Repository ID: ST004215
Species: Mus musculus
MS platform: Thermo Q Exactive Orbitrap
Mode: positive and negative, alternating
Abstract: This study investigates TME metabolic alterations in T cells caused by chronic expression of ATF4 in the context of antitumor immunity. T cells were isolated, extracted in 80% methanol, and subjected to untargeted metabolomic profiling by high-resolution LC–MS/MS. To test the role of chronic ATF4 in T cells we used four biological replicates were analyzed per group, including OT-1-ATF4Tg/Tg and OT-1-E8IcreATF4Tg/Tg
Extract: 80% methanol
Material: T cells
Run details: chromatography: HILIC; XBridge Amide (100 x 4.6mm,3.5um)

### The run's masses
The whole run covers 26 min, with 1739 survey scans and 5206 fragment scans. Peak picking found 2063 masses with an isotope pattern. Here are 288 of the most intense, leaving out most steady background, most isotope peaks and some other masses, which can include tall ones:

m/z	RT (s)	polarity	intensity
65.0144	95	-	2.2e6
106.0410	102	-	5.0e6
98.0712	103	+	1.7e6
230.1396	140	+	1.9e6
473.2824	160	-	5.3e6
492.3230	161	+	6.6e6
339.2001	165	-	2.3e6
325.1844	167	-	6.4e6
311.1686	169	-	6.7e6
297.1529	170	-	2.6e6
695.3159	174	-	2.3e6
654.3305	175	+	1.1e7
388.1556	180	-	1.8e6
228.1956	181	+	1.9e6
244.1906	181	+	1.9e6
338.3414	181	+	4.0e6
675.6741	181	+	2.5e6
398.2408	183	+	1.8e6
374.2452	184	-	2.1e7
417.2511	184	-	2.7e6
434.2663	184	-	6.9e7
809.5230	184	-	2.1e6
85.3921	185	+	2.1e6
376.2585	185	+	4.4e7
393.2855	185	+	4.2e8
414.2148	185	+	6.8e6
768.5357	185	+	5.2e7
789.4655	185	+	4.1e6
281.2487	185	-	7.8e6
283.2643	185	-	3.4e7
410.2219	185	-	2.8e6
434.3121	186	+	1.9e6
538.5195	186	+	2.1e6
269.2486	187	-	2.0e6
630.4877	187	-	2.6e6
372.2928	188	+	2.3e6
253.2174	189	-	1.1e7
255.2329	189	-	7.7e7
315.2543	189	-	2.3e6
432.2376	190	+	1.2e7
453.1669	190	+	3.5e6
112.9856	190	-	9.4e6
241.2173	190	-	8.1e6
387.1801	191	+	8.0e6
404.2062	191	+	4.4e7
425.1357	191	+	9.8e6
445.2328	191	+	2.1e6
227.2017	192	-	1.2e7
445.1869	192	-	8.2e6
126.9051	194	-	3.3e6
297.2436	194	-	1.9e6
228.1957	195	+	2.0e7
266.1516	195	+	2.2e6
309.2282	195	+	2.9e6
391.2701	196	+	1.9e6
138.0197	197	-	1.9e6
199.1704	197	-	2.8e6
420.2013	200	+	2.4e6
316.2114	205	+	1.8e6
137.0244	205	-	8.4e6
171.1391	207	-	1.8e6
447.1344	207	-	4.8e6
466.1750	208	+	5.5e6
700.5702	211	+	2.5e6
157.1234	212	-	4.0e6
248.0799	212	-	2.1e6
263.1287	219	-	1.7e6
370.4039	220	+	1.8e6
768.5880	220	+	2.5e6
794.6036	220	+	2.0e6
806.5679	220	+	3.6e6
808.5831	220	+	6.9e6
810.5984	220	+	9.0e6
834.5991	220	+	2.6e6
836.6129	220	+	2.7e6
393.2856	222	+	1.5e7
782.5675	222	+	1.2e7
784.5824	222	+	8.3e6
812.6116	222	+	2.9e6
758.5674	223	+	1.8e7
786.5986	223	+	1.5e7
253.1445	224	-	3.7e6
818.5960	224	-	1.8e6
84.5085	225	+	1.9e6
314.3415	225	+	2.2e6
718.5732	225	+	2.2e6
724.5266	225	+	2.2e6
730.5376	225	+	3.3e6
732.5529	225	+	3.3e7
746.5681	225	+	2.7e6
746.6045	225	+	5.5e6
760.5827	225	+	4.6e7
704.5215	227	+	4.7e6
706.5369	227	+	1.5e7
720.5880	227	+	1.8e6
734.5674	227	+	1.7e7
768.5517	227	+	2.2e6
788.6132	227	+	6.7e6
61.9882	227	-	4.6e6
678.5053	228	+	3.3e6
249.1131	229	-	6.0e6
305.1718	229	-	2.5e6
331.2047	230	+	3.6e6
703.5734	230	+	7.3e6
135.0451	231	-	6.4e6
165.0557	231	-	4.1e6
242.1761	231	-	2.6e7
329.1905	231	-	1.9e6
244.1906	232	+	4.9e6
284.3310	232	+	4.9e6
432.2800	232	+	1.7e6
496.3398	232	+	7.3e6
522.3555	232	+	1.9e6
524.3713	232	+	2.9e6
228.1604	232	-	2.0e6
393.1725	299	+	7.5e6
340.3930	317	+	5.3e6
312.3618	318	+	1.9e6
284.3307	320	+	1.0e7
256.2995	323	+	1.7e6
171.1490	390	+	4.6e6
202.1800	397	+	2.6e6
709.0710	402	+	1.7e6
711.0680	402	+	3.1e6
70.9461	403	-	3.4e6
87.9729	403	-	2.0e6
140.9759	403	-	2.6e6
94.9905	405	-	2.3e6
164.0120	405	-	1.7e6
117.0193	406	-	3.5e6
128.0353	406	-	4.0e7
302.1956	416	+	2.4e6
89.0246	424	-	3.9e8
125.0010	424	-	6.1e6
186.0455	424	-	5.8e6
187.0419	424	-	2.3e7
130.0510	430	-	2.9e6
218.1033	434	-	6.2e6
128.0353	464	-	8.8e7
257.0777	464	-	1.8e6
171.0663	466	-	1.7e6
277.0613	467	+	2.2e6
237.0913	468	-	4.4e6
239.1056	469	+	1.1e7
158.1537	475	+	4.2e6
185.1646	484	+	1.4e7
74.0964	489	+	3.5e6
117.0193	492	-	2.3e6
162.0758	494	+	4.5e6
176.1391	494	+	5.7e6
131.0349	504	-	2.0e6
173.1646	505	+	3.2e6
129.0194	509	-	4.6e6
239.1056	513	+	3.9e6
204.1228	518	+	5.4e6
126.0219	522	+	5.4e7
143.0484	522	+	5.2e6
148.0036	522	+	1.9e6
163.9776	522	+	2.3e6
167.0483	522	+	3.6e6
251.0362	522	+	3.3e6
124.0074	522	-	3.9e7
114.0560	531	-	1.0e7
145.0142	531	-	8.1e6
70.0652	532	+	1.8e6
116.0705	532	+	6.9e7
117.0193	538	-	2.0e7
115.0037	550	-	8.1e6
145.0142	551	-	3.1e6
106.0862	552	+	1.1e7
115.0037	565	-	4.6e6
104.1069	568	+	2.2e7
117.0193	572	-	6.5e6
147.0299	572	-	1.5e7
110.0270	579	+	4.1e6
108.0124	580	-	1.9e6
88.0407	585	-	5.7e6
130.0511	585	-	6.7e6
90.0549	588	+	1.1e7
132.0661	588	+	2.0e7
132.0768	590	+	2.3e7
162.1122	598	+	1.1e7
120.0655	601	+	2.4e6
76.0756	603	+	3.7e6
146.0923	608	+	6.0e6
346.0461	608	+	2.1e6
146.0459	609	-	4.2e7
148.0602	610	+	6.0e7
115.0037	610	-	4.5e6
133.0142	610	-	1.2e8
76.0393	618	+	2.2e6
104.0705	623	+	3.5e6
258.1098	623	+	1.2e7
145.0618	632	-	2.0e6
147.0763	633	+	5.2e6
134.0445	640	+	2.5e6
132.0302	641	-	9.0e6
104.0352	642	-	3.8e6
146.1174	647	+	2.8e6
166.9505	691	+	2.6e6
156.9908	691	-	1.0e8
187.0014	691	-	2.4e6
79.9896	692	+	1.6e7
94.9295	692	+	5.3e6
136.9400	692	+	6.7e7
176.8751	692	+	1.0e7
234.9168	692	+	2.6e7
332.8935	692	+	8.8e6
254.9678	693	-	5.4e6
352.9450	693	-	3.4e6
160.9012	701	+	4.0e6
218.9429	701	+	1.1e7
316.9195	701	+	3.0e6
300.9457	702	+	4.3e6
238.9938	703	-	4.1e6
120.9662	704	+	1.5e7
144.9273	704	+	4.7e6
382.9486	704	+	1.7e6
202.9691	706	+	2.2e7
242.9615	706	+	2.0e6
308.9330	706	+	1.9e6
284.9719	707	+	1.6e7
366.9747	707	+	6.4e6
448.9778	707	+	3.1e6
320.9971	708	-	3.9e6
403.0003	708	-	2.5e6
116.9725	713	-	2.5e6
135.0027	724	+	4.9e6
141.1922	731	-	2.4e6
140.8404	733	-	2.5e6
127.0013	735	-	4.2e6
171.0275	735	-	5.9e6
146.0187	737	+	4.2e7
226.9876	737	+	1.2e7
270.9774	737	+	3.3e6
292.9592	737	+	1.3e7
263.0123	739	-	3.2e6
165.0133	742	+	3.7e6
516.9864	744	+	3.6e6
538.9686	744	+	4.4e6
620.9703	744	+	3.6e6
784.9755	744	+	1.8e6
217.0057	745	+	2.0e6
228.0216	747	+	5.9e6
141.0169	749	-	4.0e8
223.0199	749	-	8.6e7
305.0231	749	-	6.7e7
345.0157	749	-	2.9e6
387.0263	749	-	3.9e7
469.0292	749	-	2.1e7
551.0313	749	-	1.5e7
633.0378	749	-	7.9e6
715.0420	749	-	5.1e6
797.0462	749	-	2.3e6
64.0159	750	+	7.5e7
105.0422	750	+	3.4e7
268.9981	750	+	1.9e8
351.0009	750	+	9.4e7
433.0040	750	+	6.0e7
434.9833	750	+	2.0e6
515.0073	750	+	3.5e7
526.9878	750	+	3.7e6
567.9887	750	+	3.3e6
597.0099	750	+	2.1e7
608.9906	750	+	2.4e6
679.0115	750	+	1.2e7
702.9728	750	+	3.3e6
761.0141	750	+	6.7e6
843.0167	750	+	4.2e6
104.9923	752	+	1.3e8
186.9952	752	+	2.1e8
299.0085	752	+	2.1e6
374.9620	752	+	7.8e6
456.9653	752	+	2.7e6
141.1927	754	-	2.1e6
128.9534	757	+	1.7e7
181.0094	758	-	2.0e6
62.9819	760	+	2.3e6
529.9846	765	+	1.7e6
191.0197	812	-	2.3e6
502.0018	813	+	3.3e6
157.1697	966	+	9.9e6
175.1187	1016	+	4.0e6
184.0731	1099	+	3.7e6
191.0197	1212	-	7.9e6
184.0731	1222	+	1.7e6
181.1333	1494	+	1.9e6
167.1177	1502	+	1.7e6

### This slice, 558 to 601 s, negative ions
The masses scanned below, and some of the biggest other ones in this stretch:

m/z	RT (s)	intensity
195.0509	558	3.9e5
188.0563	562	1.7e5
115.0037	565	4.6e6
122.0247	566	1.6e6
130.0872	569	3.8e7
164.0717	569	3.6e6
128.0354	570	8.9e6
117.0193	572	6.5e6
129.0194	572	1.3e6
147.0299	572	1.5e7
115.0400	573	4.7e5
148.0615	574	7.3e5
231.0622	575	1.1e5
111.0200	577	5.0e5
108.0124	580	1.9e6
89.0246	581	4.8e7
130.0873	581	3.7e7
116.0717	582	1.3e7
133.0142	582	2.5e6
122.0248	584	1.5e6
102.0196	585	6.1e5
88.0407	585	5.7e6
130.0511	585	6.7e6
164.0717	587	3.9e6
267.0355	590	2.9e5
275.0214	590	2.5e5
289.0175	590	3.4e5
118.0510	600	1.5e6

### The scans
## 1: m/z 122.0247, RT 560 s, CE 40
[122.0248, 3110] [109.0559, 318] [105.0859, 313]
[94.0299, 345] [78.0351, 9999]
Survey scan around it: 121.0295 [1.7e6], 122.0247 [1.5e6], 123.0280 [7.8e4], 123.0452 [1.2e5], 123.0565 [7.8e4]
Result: Ion C6H4NO2-, likely [M-H]- of C6H5NO2; structure open.
Peaks:
122.0248 = precursor
78.0351 = C5H4N- (CO2 lost)

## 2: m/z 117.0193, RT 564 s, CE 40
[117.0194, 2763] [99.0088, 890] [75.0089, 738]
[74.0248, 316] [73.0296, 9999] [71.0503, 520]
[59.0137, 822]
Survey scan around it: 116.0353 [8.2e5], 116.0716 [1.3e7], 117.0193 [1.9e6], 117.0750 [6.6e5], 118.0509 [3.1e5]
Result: Composition C4H5O4-; not identified further.
Peaks:
117.0194 = precursor
99.0088 = C4H3O3- (H2O lost)
75.0089 = C2H3O3- (C2H2O lost)
73.0296 = C3H5O2- (CO2 lost)
59.0137 = C2H3O2- (C2H2O2 lost)

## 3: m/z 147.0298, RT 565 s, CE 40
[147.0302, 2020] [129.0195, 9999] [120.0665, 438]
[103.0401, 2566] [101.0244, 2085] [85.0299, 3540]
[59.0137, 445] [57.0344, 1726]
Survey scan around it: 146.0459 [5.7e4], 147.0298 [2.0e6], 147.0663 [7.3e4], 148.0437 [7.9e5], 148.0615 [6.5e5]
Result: [M-H]- of 2-Hydroxyglutaric acid (C5H8O5); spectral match. C(O)(CCC(=O)O)C(=O)O The spectrum does not separate it from 3-Hydroxyglutaric acid (O=C(O)CC(O)CC(=O)O). Belongs to Organic acids and derivatives > Hydroxy acids and derivatives.
Peaks:
147.0302 = precursor
129.0195 = C5H5O4- (H2O lost)
103.0401 = C4H7O3- (CO2 lost)
101.0244 = C4H5O3- (CH2O2 lost)
85.0299 = C4H5O2- (CH2O3 lost)
57.0344 = C3H5O- (C2H2O4 lost)

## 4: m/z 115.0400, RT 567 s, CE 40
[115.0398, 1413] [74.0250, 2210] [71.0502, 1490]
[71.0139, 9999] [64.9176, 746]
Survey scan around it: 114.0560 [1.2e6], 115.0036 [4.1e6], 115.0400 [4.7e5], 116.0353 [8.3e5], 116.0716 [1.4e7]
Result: Composition C5H7O3-; not identified further.
Peaks:
115.0398 = precursor
71.0502 = C4H7O- (CO2 lost)
71.0139 = C3H3O2- (C2H4O lost)

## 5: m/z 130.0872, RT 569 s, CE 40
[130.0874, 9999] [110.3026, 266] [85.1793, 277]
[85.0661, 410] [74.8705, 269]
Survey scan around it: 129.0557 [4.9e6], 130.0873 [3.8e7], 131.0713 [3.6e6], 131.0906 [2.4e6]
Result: Composition C6H12NO2-; not identified further. This scan alone may not settle the call.

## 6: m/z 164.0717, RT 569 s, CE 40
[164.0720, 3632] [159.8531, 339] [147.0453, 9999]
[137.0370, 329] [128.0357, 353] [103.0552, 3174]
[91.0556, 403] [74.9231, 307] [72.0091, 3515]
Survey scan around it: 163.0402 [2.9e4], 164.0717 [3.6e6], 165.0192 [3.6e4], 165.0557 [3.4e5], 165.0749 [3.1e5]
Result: Likely Phenylalanine, NC(Cc1ccccc1)C(=O)O (C9H11NO2, [M-H]-). Likely class: Carboxylic acids and derivatives.
Possible structures for C9H11NO2 [M-H]- (probability):
Phenylalanine, NC(Cc1ccccc1)C(=O)O (0.73)
other (0.27)
Peaks:
164.0720 = precursor
147.0453 = C9H7O2- (NH3 lost)
103.0552 = C8H7- (CH3NO2 lost)
91.0556 = C7H7- from *Cc1ccccc1
72.0091 = C2H2NO2- (C7H8 lost)

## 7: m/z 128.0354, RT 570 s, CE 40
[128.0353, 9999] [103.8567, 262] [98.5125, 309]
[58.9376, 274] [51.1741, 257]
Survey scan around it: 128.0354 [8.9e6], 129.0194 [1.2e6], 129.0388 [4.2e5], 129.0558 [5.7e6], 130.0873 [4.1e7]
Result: Tentative composition C5H6NO3-. This scan alone may not settle the call.

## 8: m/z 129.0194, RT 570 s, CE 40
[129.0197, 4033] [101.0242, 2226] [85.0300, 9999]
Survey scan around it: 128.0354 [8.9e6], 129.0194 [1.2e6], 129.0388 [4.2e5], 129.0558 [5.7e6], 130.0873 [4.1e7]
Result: Comes out with scan 3, and together they fit one molecule, C5H8O5, as [M-H]- there and [M-H-H2O]- here. Tentatively 2-Hydroxyglutaric acid, O=C(O)CCC(O)C(=O)O (C5H8O5, [M-H-H2O]-). This ion alone may not settle the call. The spectrum may be mixed.
Peaks:
129.0197 = precursor
101.0242 = C4H5O3- (CO lost)
85.0300 = C4H5O2- (CO2 lost)

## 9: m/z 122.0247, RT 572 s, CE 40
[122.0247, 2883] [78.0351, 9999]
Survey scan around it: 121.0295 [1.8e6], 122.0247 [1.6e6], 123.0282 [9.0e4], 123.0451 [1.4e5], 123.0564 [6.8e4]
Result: Ion C6H4NO2-, likely [M-H]- of C6H5NO2; structure open.
Possible structures for C6H5NO2 [M-H]- (probability):
nicotinic acid, O=C(O)c1cccnc1 (0.41)
Isonicotinic acid, O=C(O)c1ccncc1 (0.07)
other (0.52)
Peaks:
122.0247 = precursor
78.0351 = C5H4N- (CO2 lost)

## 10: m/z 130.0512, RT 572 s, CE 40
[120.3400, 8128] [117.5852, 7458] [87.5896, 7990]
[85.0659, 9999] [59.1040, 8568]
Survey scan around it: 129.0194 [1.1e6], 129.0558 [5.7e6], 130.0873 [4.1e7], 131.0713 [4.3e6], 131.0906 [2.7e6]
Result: Tentative composition C5H8NO3-. This scan alone may not settle the call. The spectrum may be mixed.

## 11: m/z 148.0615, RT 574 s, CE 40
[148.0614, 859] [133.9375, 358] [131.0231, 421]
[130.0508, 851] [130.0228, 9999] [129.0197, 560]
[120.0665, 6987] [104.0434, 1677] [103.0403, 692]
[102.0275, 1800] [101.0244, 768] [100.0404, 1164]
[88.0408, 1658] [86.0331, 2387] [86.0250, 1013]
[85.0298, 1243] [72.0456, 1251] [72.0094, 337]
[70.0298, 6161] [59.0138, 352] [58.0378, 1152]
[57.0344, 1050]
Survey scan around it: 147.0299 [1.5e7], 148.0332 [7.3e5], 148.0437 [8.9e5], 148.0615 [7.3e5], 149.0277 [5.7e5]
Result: Composition C5H10NO4-; not identified further. The spectrum may be mixed.
Peaks:
148.0614 = precursor
130.0508 = C5H8NO3- (H2O lost)
120.0665 = C4H10NO3- (CO lost)
103.0403 = C4H7O3- (CH3NO lost)
101.0244 = C4H5O3- (CH5NO lost)
100.0404 = C4H6NO2- (CH4O2 lost)
88.0408 = C3H6NO2- (C2H4O2 lost)
86.0250 = C3H4NO2- (C2H6O2 lost)
85.0298 = C4H5O2- (CH5NO2 lost)
72.0456 = C3H6NO- (C2H4O3 lost)
70.0298 = C3H4NO- (C2H6O3 lost)
57.0344 = C3H5O- (C2H5NO3 lost)

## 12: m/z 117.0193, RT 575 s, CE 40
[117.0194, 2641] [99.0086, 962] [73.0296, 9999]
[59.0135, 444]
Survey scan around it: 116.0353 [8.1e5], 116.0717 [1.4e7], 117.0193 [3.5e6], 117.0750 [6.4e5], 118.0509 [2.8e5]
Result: Likely Succinic acid, O=C(O)CCC(=O)O (C4H6O4, [M-H]-).
Possible structures for C4H6O4 [M-H]- (probability):
Succinic acid, O=C(O)CCC(=O)O (0.78)
other (0.22)
Peaks:
117.0194 = precursor
99.0086 = C4H3O3- (H2O lost)
73.0296 = C3H5O2- (CO2 lost)
59.0135 = C2H3O2- acetate or sugar cross-ring ion

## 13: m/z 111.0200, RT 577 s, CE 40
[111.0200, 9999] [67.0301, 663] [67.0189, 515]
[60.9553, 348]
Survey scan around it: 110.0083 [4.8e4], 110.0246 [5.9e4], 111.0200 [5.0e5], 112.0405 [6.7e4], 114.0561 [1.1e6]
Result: Composition C4H3N2O2-; not identified further.

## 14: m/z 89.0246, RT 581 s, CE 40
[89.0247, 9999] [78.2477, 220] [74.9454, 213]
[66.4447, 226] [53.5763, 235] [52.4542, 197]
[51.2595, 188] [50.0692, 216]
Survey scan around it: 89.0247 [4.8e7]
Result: Tentative composition C3H5O3-. May be an in-source fragment.

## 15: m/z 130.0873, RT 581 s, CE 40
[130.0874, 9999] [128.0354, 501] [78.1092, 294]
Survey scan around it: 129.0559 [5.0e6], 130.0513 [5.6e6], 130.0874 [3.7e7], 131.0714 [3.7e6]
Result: Composition C6H12NO2-; not identified further. This scan alone may not settle the call.

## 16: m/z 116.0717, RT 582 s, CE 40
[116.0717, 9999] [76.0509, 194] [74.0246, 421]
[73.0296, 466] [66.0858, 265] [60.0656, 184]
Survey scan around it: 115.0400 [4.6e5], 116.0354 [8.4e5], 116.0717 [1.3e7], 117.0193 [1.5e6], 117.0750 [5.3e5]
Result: Composition C5H10NO2-; not identified further.
Peaks:
116.0717 = precursor
74.0246 = C2H4NO2- (C3H6 lost)
73.0296 = C3H5O2- (C2H5N lost)

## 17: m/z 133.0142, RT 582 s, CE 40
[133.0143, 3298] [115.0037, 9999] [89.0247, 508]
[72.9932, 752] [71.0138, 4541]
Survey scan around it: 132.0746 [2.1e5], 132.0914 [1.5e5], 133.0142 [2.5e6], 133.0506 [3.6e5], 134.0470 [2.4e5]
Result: Composition C4H5O5-; not identified further. Likely class: Hydroxy acids and derivatives.
Peaks:
133.0143 = precursor
115.0037 = C4H3O4- (H2O lost)
89.0247 = C3H5O3- (CO2 lost)
72.9932 = C2HO3- (C2H4O2 lost)
71.0138 = C3H3O2- (CH2O3 lost)

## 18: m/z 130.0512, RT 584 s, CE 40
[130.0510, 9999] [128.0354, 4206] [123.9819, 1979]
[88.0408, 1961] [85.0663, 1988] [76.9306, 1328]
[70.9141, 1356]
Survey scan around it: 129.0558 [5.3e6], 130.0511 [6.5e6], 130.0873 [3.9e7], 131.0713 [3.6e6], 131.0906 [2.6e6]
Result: Composition C5H8NO3-; not identified further. This scan alone may not settle the call. The spectrum may be mixed.

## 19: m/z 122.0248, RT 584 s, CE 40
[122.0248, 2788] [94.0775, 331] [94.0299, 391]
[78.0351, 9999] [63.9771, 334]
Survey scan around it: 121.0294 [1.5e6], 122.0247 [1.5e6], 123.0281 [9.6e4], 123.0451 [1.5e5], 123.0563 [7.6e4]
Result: Ion C6H4NO2-, likely [M-H]- of C6H5NO2; structure open.
Peaks:
122.0248 = precursor
78.0351 = C5H4N- (CO2 lost)

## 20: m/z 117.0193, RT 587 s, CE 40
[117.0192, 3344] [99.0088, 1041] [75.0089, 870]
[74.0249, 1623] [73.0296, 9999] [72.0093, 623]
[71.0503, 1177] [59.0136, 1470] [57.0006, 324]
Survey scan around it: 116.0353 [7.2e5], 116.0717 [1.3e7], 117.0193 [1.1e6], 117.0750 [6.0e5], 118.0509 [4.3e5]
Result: Composition C4H5O4-; not identified further.
Peaks:
117.0192 = precursor
99.0088 = C4H3O3- (H2O lost)
75.0089 = C2H3O3- (C2H2O lost)
73.0296 = C3H5O2- (CO2 lost)
59.0136 = C2H3O2- (C2H2O2 lost)

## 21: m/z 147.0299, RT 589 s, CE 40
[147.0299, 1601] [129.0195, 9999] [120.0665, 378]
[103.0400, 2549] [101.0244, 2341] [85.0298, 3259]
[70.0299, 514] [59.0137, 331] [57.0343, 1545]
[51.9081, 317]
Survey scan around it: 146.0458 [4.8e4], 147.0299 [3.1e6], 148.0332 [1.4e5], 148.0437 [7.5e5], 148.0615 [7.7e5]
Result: Neutral formula C5H8O5 ([M-H]-); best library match 2-Hydroxyglutaric acid, SMILES O=C(O)CCC(O)C(=O)O. Ambiguous: 3-Hydroxyglutaric acid (O=C(O)CC(O)CC(=O)O) fits too. Class: Organic acids and derivatives > Hydroxy acids and derivatives.
Peaks:
147.0299 = precursor
129.0195 = C5H5O4- (H2O lost)
103.0400 = C4H7O3- (CO2 lost)
101.0244 = C4H5O3- (CH2O2 lost)
85.0298 = C4H5O2- (CH2O3 lost)
57.0343 = C3H5O- (C2H2O4 lost)

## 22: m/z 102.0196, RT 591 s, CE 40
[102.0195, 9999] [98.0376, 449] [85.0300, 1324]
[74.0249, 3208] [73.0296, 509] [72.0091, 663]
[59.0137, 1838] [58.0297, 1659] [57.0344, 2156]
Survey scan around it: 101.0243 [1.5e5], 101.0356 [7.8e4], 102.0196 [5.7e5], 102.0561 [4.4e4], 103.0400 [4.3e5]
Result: Tentatively N-formylglycine, O=CNCC(=O)O (C3H5NO3, [M-H]-). Likely class: Carboxylic acids and derivatives.
Possible structures for C3H5NO3 [M-H]- (probability):
N-formylglycine, O=CNCC(=O)O (0.70)
other (0.30)
Peaks:
102.0195 = precursor
74.0249 = C2H4NO2- (CO lost)
72.0091 = C2H2NO2- (CH2O lost)
59.0137 = C2H3O2- (HNCO lost)
58.0297 = C2H4NO- (CO2 lost)

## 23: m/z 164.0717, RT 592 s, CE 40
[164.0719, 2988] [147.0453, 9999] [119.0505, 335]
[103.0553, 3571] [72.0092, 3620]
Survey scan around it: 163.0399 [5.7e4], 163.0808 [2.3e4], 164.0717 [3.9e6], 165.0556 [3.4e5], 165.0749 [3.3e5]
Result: Likely Phenylalanine, NC(Cc1ccccc1)C(=O)O (C9H11NO2, [M-H]-). Likely class: Carboxylic acids and derivatives.
Possible structures for C9H11NO2 [M-H]- (probability):
Phenylalanine, NC(Cc1ccccc1)C(=O)O (0.73)
other (0.27)
Peaks:
164.0719 = precursor
147.0453 = C9H7O2- (NH3 lost)
103.0553 = C8H7- (CH3NO2 lost)
72.0092 = C2H2NO2- (C7H8 lost)

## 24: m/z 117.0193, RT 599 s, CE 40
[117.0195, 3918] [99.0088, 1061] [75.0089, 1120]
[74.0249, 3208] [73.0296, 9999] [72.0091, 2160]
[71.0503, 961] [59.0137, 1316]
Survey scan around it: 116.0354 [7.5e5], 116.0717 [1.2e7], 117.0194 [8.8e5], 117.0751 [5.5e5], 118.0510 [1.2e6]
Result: Composition C4H5O4-; not identified further.
Peaks:
117.0195 = precursor
99.0088 = C4H3O3- (H2O lost)
75.0089 = C2H3O3- (C2H2O lost)
73.0296 = C3H5O2- (CO2 lost)
59.0137 = C2H3O2- (C2H2O2 lost)

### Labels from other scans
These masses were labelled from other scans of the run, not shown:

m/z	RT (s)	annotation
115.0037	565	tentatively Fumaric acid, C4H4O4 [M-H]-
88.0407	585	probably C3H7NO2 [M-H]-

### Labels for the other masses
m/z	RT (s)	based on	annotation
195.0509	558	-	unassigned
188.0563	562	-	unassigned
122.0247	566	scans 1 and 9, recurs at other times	probably C6H5NO2 [M-H]- (perhaps background, or a peak's tail)
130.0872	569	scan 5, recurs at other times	probably C6H12NO2- (perhaps background, or a peak's tail)
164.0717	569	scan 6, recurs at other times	likely Phenylalanine, C9H11NO2 [M-H]- (perhaps background, or a peak's tail)
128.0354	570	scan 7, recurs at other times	tentatively C5H6NO3- (perhaps background, or a peak's tail)
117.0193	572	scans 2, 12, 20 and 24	likely Succinic acid, C4H6O4 [M-H]-
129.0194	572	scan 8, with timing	probably [M-H-H2O]- of the molecule that gives 147.0299 (putatively 2-Hydroxyglutaric acid or an isomer)
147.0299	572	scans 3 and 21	putatively 2-Hydroxyglutaric acid or an isomer, C5H8O5 [M-H]-
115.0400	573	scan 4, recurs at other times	C5H7O3- (perhaps background, or a peak's tail)
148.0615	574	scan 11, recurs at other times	C5H10NO4- (the spectrum may be mixed) (perhaps background, or a peak's tail)
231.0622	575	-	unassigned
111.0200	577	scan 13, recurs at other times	probably C4H3N2O2- (perhaps background, or a peak's tail)
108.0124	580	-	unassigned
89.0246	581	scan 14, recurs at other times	tentatively C3H5O3- (perhaps background, or a peak's tail)
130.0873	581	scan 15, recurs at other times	probably C6H12NO2- (perhaps background, or a peak's tail)
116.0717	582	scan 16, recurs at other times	C5H10NO2- (perhaps background, or a peak's tail)
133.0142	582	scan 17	C4H5O5-
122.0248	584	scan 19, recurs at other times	probably C6H5NO2 [M-H]- (perhaps background, or a peak's tail)
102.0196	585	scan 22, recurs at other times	tentatively N-formylglycine, C3H5NO3 [M-H]- (perhaps background, or a peak's tail)
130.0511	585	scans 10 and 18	tentatively C5H8NO3- (the spectrum may be mixed)
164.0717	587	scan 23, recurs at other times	likely Phenylalanine, C9H11NO2 [M-H]- (perhaps background, or a peak's tail)
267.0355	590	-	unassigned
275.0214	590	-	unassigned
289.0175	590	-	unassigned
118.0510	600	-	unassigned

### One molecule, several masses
- At 572 s, 2 masses probably come from one molecule, putatively 2-Hydroxyglutaric acid or an isomer (C5H8O5): 147.0299 [M-H]- and 129.0194 [M-H-H2O]-.